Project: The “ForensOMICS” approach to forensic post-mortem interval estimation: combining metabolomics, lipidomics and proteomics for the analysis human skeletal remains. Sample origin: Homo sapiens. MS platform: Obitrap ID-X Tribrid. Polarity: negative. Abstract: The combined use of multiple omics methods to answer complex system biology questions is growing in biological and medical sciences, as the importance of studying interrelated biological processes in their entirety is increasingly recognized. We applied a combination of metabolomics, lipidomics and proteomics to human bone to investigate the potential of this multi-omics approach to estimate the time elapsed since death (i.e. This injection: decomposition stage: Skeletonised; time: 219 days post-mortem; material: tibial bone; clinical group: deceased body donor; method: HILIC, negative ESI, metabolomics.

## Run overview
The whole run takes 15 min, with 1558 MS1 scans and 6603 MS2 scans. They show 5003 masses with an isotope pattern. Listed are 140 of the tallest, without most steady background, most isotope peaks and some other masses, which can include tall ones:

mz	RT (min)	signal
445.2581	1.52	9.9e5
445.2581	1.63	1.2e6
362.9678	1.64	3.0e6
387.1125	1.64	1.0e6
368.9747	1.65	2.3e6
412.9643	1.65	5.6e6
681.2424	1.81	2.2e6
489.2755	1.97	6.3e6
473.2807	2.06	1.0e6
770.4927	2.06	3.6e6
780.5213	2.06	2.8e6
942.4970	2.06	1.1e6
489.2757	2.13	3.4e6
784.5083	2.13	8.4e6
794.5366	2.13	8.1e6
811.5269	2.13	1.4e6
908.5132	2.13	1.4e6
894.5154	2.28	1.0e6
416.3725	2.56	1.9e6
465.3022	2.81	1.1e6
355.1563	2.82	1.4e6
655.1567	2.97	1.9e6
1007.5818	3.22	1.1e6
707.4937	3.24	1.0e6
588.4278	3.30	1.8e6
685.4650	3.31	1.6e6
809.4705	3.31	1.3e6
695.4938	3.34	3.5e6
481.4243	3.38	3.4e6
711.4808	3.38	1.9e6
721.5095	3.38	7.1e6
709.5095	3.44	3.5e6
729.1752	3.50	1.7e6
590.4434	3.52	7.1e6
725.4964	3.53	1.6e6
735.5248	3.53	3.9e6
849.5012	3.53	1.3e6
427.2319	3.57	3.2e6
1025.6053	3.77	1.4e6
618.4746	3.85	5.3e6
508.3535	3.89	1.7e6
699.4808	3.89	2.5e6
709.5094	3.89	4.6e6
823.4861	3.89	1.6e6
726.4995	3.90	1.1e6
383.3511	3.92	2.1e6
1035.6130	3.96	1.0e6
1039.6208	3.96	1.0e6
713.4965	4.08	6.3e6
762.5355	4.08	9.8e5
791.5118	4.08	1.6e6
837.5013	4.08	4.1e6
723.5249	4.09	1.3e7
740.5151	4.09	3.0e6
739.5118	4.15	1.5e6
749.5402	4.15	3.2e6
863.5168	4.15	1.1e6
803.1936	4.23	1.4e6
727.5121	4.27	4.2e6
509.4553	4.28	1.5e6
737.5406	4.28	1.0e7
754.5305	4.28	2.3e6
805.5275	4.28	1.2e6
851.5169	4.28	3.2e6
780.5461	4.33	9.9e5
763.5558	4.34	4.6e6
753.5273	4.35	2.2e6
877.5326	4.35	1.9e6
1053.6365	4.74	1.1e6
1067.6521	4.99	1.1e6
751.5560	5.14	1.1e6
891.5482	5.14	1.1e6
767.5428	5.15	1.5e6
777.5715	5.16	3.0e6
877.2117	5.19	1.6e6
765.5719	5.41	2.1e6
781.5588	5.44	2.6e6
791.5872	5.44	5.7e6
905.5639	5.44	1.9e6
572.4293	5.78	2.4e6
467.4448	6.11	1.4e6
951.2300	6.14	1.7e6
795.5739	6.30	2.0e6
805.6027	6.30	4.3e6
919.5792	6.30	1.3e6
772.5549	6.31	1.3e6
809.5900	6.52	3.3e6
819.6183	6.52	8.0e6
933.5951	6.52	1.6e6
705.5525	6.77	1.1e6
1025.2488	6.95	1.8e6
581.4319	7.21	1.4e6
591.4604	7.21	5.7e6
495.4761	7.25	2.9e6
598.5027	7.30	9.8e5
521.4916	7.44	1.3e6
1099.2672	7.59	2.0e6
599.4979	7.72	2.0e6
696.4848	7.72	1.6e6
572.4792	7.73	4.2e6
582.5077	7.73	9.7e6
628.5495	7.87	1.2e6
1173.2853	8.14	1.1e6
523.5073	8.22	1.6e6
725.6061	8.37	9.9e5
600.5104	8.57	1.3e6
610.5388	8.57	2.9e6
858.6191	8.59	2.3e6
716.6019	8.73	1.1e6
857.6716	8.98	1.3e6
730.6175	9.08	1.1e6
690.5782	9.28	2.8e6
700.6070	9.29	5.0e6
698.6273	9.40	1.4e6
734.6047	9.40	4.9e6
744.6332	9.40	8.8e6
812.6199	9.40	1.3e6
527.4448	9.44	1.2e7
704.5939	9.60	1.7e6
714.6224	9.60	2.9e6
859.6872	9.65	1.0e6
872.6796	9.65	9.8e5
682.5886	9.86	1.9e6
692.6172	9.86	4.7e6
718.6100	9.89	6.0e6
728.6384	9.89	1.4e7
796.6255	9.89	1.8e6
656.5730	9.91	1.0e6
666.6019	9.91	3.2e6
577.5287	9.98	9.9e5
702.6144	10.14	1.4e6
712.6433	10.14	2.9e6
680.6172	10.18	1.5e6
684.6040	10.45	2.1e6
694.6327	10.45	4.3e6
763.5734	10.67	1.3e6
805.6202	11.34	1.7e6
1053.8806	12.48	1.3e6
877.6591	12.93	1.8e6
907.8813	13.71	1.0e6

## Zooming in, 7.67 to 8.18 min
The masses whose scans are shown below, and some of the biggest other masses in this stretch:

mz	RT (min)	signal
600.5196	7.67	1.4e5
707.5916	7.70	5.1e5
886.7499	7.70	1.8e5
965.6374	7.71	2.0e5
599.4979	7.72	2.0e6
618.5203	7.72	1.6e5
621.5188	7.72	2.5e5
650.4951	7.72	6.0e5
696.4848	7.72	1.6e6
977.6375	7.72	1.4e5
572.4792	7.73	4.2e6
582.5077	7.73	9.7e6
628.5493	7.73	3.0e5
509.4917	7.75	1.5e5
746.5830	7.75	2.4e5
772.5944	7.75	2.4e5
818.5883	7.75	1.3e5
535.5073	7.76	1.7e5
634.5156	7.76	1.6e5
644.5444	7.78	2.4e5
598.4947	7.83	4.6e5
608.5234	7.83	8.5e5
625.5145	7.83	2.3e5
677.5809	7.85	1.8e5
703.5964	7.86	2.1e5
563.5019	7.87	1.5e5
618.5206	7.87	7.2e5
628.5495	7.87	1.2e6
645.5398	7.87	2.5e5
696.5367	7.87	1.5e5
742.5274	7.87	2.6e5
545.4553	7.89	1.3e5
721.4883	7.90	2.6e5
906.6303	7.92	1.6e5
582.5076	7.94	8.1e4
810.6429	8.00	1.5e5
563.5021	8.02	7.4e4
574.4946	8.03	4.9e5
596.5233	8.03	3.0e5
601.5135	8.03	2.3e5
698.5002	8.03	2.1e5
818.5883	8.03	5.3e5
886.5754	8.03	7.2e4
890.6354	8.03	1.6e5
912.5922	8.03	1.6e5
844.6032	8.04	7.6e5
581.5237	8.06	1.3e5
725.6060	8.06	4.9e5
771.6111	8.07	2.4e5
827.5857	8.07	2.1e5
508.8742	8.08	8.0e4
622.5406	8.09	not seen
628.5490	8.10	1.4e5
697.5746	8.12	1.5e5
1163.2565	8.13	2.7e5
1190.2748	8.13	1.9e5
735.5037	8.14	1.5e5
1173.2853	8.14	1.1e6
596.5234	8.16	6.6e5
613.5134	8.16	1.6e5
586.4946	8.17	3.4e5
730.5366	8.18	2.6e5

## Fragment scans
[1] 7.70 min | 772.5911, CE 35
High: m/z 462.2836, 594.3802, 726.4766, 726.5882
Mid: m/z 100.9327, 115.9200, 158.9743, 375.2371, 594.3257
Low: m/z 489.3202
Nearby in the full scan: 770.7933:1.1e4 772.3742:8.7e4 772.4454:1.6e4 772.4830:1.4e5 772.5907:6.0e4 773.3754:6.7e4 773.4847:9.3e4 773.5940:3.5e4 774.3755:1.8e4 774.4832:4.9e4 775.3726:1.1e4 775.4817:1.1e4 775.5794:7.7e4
Ion formula C43H82NO10-; adduct and structure open. Some main peaks are unassigned, so the spectrum may be mixed. The spectrum may be mixed.

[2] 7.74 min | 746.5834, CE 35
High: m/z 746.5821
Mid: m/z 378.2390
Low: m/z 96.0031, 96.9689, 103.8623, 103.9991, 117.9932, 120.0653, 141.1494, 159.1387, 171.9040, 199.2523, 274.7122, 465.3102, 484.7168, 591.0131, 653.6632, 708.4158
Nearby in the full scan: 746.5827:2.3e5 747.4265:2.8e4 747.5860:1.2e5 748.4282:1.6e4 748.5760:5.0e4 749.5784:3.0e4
Formula candidates: C45H81NO5P-, score 0.14. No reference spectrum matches.

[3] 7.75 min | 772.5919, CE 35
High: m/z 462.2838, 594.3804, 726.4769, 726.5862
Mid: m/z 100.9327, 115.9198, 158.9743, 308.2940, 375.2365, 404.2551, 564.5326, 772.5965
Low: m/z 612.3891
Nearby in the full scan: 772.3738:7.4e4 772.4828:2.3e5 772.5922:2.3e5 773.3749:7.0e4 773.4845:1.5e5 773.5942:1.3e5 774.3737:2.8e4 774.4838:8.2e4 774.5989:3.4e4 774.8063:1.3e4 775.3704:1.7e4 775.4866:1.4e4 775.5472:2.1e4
Ion formula C43H82NO10-; adduct and structure open. The spectrum may be mixed.

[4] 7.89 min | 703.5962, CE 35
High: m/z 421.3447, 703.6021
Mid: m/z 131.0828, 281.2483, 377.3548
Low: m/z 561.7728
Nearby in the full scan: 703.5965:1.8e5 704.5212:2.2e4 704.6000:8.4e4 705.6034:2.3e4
Formula candidates: C43H79N2O5-, score 0.13. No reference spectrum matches.

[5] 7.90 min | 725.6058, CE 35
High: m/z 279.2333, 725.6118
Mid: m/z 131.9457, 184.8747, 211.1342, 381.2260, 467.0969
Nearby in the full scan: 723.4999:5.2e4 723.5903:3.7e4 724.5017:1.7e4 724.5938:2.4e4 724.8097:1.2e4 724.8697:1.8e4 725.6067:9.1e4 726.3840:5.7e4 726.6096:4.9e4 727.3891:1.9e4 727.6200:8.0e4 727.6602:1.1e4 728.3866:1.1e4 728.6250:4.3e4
Ion formula probably C47H81O5-.
Assigned peaks:
211.1342: C12H19O3-
279.2333: C18H31O2-
725.6118: C47H81O5- precursor

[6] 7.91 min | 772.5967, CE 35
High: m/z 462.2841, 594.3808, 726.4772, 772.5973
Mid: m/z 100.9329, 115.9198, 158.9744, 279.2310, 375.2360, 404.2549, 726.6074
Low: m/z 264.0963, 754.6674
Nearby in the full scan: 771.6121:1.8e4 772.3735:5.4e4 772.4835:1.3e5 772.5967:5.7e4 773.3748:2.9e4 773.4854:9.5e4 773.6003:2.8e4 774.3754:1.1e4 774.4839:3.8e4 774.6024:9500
Ion formula C43H82NO10-; adduct and structure open. Some main peaks are unassigned, so the spectrum may be mixed. The spectrum may be mixed.

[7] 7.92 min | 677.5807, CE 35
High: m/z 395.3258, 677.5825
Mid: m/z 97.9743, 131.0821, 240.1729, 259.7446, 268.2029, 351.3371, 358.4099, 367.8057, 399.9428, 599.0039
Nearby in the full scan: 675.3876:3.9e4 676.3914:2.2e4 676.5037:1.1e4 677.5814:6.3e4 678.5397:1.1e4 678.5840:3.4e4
[M-H]- of C41H78N2O5; a weak lead is CCCCCCCCC=CCCCCCCCC(=O)OC(CCCCCCCCC)CCCCCCCC(=O)NC(CCCN)C(=O)O or something close to it.
Assigned peaks:
131.0821: C5H11N2O2-
240.1729: C17H22N-
351.3371: C22H43N2O-
395.3258: C23H43N2O3-
677.5825: C41H77N2O5- precursor

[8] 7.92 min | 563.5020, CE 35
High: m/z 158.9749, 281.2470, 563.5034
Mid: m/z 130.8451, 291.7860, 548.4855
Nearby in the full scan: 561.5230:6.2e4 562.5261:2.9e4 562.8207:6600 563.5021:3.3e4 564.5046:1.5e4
Ion formula probably C36H67O4-.

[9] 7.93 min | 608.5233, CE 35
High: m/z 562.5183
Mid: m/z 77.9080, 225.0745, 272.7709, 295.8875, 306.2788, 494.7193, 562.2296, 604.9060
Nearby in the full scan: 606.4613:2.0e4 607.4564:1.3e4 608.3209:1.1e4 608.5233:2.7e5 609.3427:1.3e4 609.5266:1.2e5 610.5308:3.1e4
Ion formula probably C37H70NO5-.
Assigned peaks:
225.0745: C11H13O5-
306.2788: C20H36NO-
562.5183: C36H68NO3- (CH2O2 lost)

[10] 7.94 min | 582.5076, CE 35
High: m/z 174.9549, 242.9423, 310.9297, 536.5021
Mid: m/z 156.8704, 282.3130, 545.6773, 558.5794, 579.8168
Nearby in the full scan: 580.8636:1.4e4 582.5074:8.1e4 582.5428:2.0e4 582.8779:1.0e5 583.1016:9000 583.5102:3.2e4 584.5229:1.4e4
Ion formula probably C35H68NO5-. Some main peaks are unassigned, so the spectrum may be mixed. The spectrum may be mixed.

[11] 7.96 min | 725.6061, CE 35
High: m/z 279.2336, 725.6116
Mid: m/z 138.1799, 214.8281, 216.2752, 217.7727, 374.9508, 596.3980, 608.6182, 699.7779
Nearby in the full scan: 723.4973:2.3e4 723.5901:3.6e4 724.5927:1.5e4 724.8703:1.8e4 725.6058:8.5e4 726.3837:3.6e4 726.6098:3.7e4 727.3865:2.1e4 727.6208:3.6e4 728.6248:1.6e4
Ion formula probably C47H81O5-. A better scan would help confirm this.

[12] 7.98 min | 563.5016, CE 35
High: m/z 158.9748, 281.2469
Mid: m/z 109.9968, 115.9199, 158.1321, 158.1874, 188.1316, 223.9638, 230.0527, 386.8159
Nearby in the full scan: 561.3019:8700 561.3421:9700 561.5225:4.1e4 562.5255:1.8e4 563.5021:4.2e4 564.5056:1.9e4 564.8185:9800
Ion formula C36H67O4-; adduct and structure open. A better scan would help confirm this. Some main peaks are unassigned, so the spectrum may be mixed.

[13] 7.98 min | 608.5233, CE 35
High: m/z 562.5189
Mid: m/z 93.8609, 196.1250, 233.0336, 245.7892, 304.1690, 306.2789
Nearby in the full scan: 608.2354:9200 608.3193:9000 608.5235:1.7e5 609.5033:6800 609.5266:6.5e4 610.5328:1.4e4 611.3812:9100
Ion formula probably C37H70NO5-.
Assigned peaks:
306.2789: C20H36NO-
562.5189: C36H68NO3- (CH2O2 lost)

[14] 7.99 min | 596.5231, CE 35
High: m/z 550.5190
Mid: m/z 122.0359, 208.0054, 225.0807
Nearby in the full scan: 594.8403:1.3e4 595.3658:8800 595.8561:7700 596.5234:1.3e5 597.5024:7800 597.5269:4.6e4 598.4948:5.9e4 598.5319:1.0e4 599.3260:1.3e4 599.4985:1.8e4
Ion formula probably C36H70NO5-. Likely class: Sphingolipids.
Assigned peaks:
550.5190: C35H68NO3- (CH2O2 lost)

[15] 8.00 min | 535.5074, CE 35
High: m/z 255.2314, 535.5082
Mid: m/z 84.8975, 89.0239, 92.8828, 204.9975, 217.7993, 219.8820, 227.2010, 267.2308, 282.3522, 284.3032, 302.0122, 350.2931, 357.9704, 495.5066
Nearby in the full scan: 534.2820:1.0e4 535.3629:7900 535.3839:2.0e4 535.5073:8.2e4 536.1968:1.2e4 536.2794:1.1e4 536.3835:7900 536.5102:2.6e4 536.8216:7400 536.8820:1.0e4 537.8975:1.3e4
Formula candidates: C35H67O3-, score 0.35. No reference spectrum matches.

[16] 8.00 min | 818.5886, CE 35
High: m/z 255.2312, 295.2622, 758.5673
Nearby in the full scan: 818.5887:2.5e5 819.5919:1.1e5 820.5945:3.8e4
[M+HCOO]- of PC 16:0_19:1, C43H84NO8P (rule-based lipid annotation). Chain lengths come from the fragments; sn-positions and double-bond positions are open.
Assigned peaks:
255.2312: C16H31O2-
295.2622: C19H35O2-
758.5673: C42H81NO8P- (C2H4O2 lost)

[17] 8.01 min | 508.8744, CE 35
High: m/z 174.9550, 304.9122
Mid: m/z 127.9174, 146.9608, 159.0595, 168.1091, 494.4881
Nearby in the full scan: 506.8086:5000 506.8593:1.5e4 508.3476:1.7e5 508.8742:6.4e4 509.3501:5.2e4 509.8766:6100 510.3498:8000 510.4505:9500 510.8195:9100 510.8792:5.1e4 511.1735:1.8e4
Reads as inorganic or metal-containing ion. The spectrum may be mixed.

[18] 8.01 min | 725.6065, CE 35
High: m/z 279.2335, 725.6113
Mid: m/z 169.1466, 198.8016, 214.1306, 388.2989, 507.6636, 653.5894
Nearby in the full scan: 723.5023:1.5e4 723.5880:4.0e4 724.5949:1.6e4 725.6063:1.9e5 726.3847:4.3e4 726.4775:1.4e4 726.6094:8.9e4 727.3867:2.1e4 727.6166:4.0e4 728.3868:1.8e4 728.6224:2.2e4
Ion formula probably C47H81O5-.
Assigned peaks:
279.2335: C18H31O2-
653.5894: C44H77O3- (C3H4O2 lost)
725.6113: C47H81O5- precursor

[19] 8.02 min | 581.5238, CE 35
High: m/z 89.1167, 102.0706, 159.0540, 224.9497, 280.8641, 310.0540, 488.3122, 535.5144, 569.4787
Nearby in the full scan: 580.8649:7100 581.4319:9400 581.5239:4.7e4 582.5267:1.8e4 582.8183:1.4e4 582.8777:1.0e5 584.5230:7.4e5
Ion formula C35H69N2O4-; adduct and structure open. A better scan would help confirm this. Some main peaks are unassigned, so the spectrum may be mixed.

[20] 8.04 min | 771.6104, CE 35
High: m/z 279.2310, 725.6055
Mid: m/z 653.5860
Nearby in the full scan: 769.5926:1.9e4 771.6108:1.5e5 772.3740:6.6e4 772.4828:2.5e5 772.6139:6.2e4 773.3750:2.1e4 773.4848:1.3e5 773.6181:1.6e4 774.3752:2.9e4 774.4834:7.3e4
Ion formula probably C48H83O7-. Another ion of the same compound would help confirm this.
Assigned peaks:
279.2310: C18H31O2-
653.5860: C44H77O3-
725.6055: C47H81O5- (CH2O2 lost)

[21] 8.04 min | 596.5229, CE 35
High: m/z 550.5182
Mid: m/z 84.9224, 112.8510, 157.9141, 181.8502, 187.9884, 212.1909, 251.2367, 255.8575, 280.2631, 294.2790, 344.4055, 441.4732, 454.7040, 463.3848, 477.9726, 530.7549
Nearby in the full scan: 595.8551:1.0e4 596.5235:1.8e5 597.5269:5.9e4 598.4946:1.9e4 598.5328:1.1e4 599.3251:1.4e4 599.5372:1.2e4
Ion formula probably C36H70NO5-. Likely class: Sphingolipids.
Assigned peaks:
251.2367: C17H31O-
280.2631: C18H34NO-
294.2790: C19H36NO-
550.5182: C35H68NO3- (CH2O2 lost)

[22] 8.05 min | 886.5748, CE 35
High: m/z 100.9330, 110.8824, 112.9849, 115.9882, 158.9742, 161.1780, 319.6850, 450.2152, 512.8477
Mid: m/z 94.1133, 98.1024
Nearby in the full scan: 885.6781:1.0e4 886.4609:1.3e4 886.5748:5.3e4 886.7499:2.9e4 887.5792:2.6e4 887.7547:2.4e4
Appears at about the same time as scan 16, and together they fit one molecule, C43H84NO8P, as [M+HCOO]- there and [M+HCOO+HCOONa]- here. So this ion is probably C45H86NNaO12P-.

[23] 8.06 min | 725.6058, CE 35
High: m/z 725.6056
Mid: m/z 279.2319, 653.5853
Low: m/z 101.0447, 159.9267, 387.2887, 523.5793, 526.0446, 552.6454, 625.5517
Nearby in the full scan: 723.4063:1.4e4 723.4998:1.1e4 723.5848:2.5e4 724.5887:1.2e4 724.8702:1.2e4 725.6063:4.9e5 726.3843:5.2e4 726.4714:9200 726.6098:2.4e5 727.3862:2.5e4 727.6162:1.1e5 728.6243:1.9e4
Ion formula probably C47H81O5-.
Assigned peaks:
279.2319: C18H31O2-
387.2887: C25H39O3-
523.5793: C36H75O-
625.5517: C42H73O3-
653.5853: C44H77O3- (C3H4O2 lost)
725.6056: C47H81O5- precursor

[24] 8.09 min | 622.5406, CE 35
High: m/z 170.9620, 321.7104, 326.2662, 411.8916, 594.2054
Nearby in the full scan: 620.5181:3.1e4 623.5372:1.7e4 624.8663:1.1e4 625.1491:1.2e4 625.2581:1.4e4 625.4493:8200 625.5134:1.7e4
Ion formula probably C38H72NO5-. Another ion of the same compound would help confirm this. Some main peaks are unassigned, so the spectrum may be mixed.

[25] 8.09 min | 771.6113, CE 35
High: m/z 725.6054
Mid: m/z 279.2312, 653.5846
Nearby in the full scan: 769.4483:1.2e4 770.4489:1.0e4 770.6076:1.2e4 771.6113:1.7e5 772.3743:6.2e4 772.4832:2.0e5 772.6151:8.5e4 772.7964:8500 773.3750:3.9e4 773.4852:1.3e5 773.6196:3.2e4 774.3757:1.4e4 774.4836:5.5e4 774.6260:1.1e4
Ion formula probably C48H83O7-. Another ion of the same compound would help confirm this.
Assigned peaks:
279.2312: C18H31O2-
653.5846: C44H77O3-
725.6054: C47H81O5- (CH2O2 lost)

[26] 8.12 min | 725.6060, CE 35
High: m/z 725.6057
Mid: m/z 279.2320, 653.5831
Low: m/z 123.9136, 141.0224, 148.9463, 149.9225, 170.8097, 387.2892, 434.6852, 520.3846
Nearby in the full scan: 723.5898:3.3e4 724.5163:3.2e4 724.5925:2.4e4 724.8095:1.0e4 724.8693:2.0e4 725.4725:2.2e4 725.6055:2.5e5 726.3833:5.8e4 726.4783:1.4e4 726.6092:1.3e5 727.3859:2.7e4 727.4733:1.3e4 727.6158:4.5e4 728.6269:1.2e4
Formula candidates: C42H81N2O7-, score 0.08. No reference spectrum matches.

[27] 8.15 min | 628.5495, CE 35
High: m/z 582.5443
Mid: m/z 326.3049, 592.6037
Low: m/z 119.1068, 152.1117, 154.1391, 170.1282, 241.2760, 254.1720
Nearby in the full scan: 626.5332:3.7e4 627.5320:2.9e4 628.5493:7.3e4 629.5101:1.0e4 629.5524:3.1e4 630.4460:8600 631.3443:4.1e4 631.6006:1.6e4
Ion formula probably C37H74NO6-.
Assigned peaks:
119.1068: C6H15O2-
326.3049: C20H40NO2-
582.5443: C36H72NO4- (CH2O2 lost)

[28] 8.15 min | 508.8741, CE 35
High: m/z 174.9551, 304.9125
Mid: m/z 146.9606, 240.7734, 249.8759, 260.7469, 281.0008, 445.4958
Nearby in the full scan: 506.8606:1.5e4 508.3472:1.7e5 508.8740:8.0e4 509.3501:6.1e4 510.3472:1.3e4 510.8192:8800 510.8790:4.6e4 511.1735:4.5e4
Reads as inorganic or metal-containing ion. The spectrum may be mixed.

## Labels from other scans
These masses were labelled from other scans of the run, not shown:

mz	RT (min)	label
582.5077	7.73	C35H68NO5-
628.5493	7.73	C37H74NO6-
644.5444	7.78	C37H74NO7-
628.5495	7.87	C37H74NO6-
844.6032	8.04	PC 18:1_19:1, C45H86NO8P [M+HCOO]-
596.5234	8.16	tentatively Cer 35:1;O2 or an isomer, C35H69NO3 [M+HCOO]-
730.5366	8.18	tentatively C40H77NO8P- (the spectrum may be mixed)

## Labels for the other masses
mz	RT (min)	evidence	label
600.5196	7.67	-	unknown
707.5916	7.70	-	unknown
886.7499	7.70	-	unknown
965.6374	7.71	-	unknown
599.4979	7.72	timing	probably [M+NO3]- of the molecule that gives 582.5077 (C34H67NO3)
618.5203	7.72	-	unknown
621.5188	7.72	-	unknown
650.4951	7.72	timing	probably [M+HCOO+HCOONa]- of the molecule that gives 582.5077 (C34H67NO3)
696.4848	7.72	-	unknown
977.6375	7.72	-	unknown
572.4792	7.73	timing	probably [M+Cl]- of the molecule that gives 582.5077 (C34H67NO3)
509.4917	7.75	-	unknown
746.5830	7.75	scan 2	unknown
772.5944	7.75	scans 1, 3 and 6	probably C43H82NO10- (the spectrum may be mixed)
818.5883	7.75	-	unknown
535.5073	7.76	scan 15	unknown
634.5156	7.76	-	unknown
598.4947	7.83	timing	probably [M+Cl]- of the molecule that gives 608.5234 (tentatively C36H69NO3)
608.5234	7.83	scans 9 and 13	tentatively C37H70NO5-, which with 598.4947 and 625.5145 fits [M+HCOO]- of C36H69NO3
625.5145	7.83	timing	probably [M+NO3]- of the molecule that gives 608.5234 (tentatively C36H69NO3)
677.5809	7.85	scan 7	tentatively CCCCCCCCC=CCCCCCCCC(=O)OC(CCCCCCCCC)CCCCCCCC(=O)NC(CCCN)C(=O)O or an isomer, C41H78N2O5 [M-H]-
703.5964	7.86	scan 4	unknown
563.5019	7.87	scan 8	tentatively C36H67O4-
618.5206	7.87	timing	probably [M+Cl]- of the molecule that gives 628.5495 (C36H73NO4)
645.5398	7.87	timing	probably [M+NO3]- of the molecule that gives 628.5495 (C36H73NO4)
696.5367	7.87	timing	probably [M+HCOO+HCOONa]- of the molecule that gives 628.5495 (C36H73NO4)
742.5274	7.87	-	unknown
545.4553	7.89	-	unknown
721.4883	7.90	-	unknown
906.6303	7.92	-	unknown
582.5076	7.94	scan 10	tentatively C35H68NO5- (the spectrum may be mixed)
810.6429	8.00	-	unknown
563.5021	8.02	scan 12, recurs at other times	probably C36H67O4- (the spectrum may be mixed) (perhaps background, or a peak's tail)
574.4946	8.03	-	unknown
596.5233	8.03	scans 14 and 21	tentatively C36H70NO5-
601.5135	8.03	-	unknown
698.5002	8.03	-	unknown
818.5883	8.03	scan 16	PC 16:0_19:1, C43H84NO8P [M+HCOO]-
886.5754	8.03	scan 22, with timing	probably [M+HCOO+HCOONa]- of the molecule that gives 818.5883 (PC 16:0_19:1)
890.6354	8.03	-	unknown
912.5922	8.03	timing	probably [M+HCOO+HCOONa]- of the molecule that gives 844.6032 (PC 18:1_19:1)
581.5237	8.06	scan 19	probably C35H69N2O4- (the spectrum may be mixed)
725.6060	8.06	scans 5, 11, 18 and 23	tentatively C47H81O5-
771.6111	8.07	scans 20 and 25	tentatively C48H83O7-
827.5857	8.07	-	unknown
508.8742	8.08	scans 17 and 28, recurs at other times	probably an inorganic or metal-containing ion (perhaps background, or a peak's tail)
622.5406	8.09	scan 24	tentatively C38H72NO5- (the spectrum may be mixed) (not in the survey scan, so doubtful)
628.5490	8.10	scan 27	tentatively C37H74NO6-
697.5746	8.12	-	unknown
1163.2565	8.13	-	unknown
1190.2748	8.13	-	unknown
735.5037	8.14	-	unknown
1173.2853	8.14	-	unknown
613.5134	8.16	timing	probably [M+NO3]- of the molecule that gives 596.5234 (tentatively Cer 35:1;O2 or an isomer)
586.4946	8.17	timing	probably [M+Cl]- of the molecule that gives 596.5234 (tentatively Cer 35:1;O2 or an isomer)

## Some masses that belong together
- At 7.73 min, 4 masses probably come from one molecule, C34H67NO3: 582.5077 [M+HCOO]-, 572.4792 [M+Cl]-, 599.4979 [M+NO3]- and 650.4951 [M+HCOO+HCOONa]-.
- At 7.83 min, 3 masses probably come from one molecule, C36H69NO3: 608.5234 [M+HCOO]-, 598.4947 [M+Cl]- and 625.5145 [M+NO3]-.
- At 7.87 min, 4 masses probably come from one molecule, C36H73NO4: 628.5495 [M+HCOO]-, 618.5206 [M+Cl]-, 645.5398 [M+NO3]- and 696.5367 [M+HCOO+HCOONa]-.
- At 8.03 min, 2 masses probably come from one molecule, PC 16:0_19:1 (C43H84NO8P): 818.5883 [M+HCOO]- and 886.5754 [M+HCOO+HCOONa]-.
- At 8.04 min, 2 masses probably come from one molecule, PC 18:1_19:1 (C45H86NO8P): 844.6032 [M+HCOO]- and 912.5922 [M+HCOO+HCOONa]-.
- At 8.16 min, 3 masses probably come from one molecule, tentatively Cer 35:1;O2 or an isomer (C35H69NO3): 596.5234 [M+HCOO]-, 586.4946 [M+Cl]- and 613.5134 [M+NO3]-.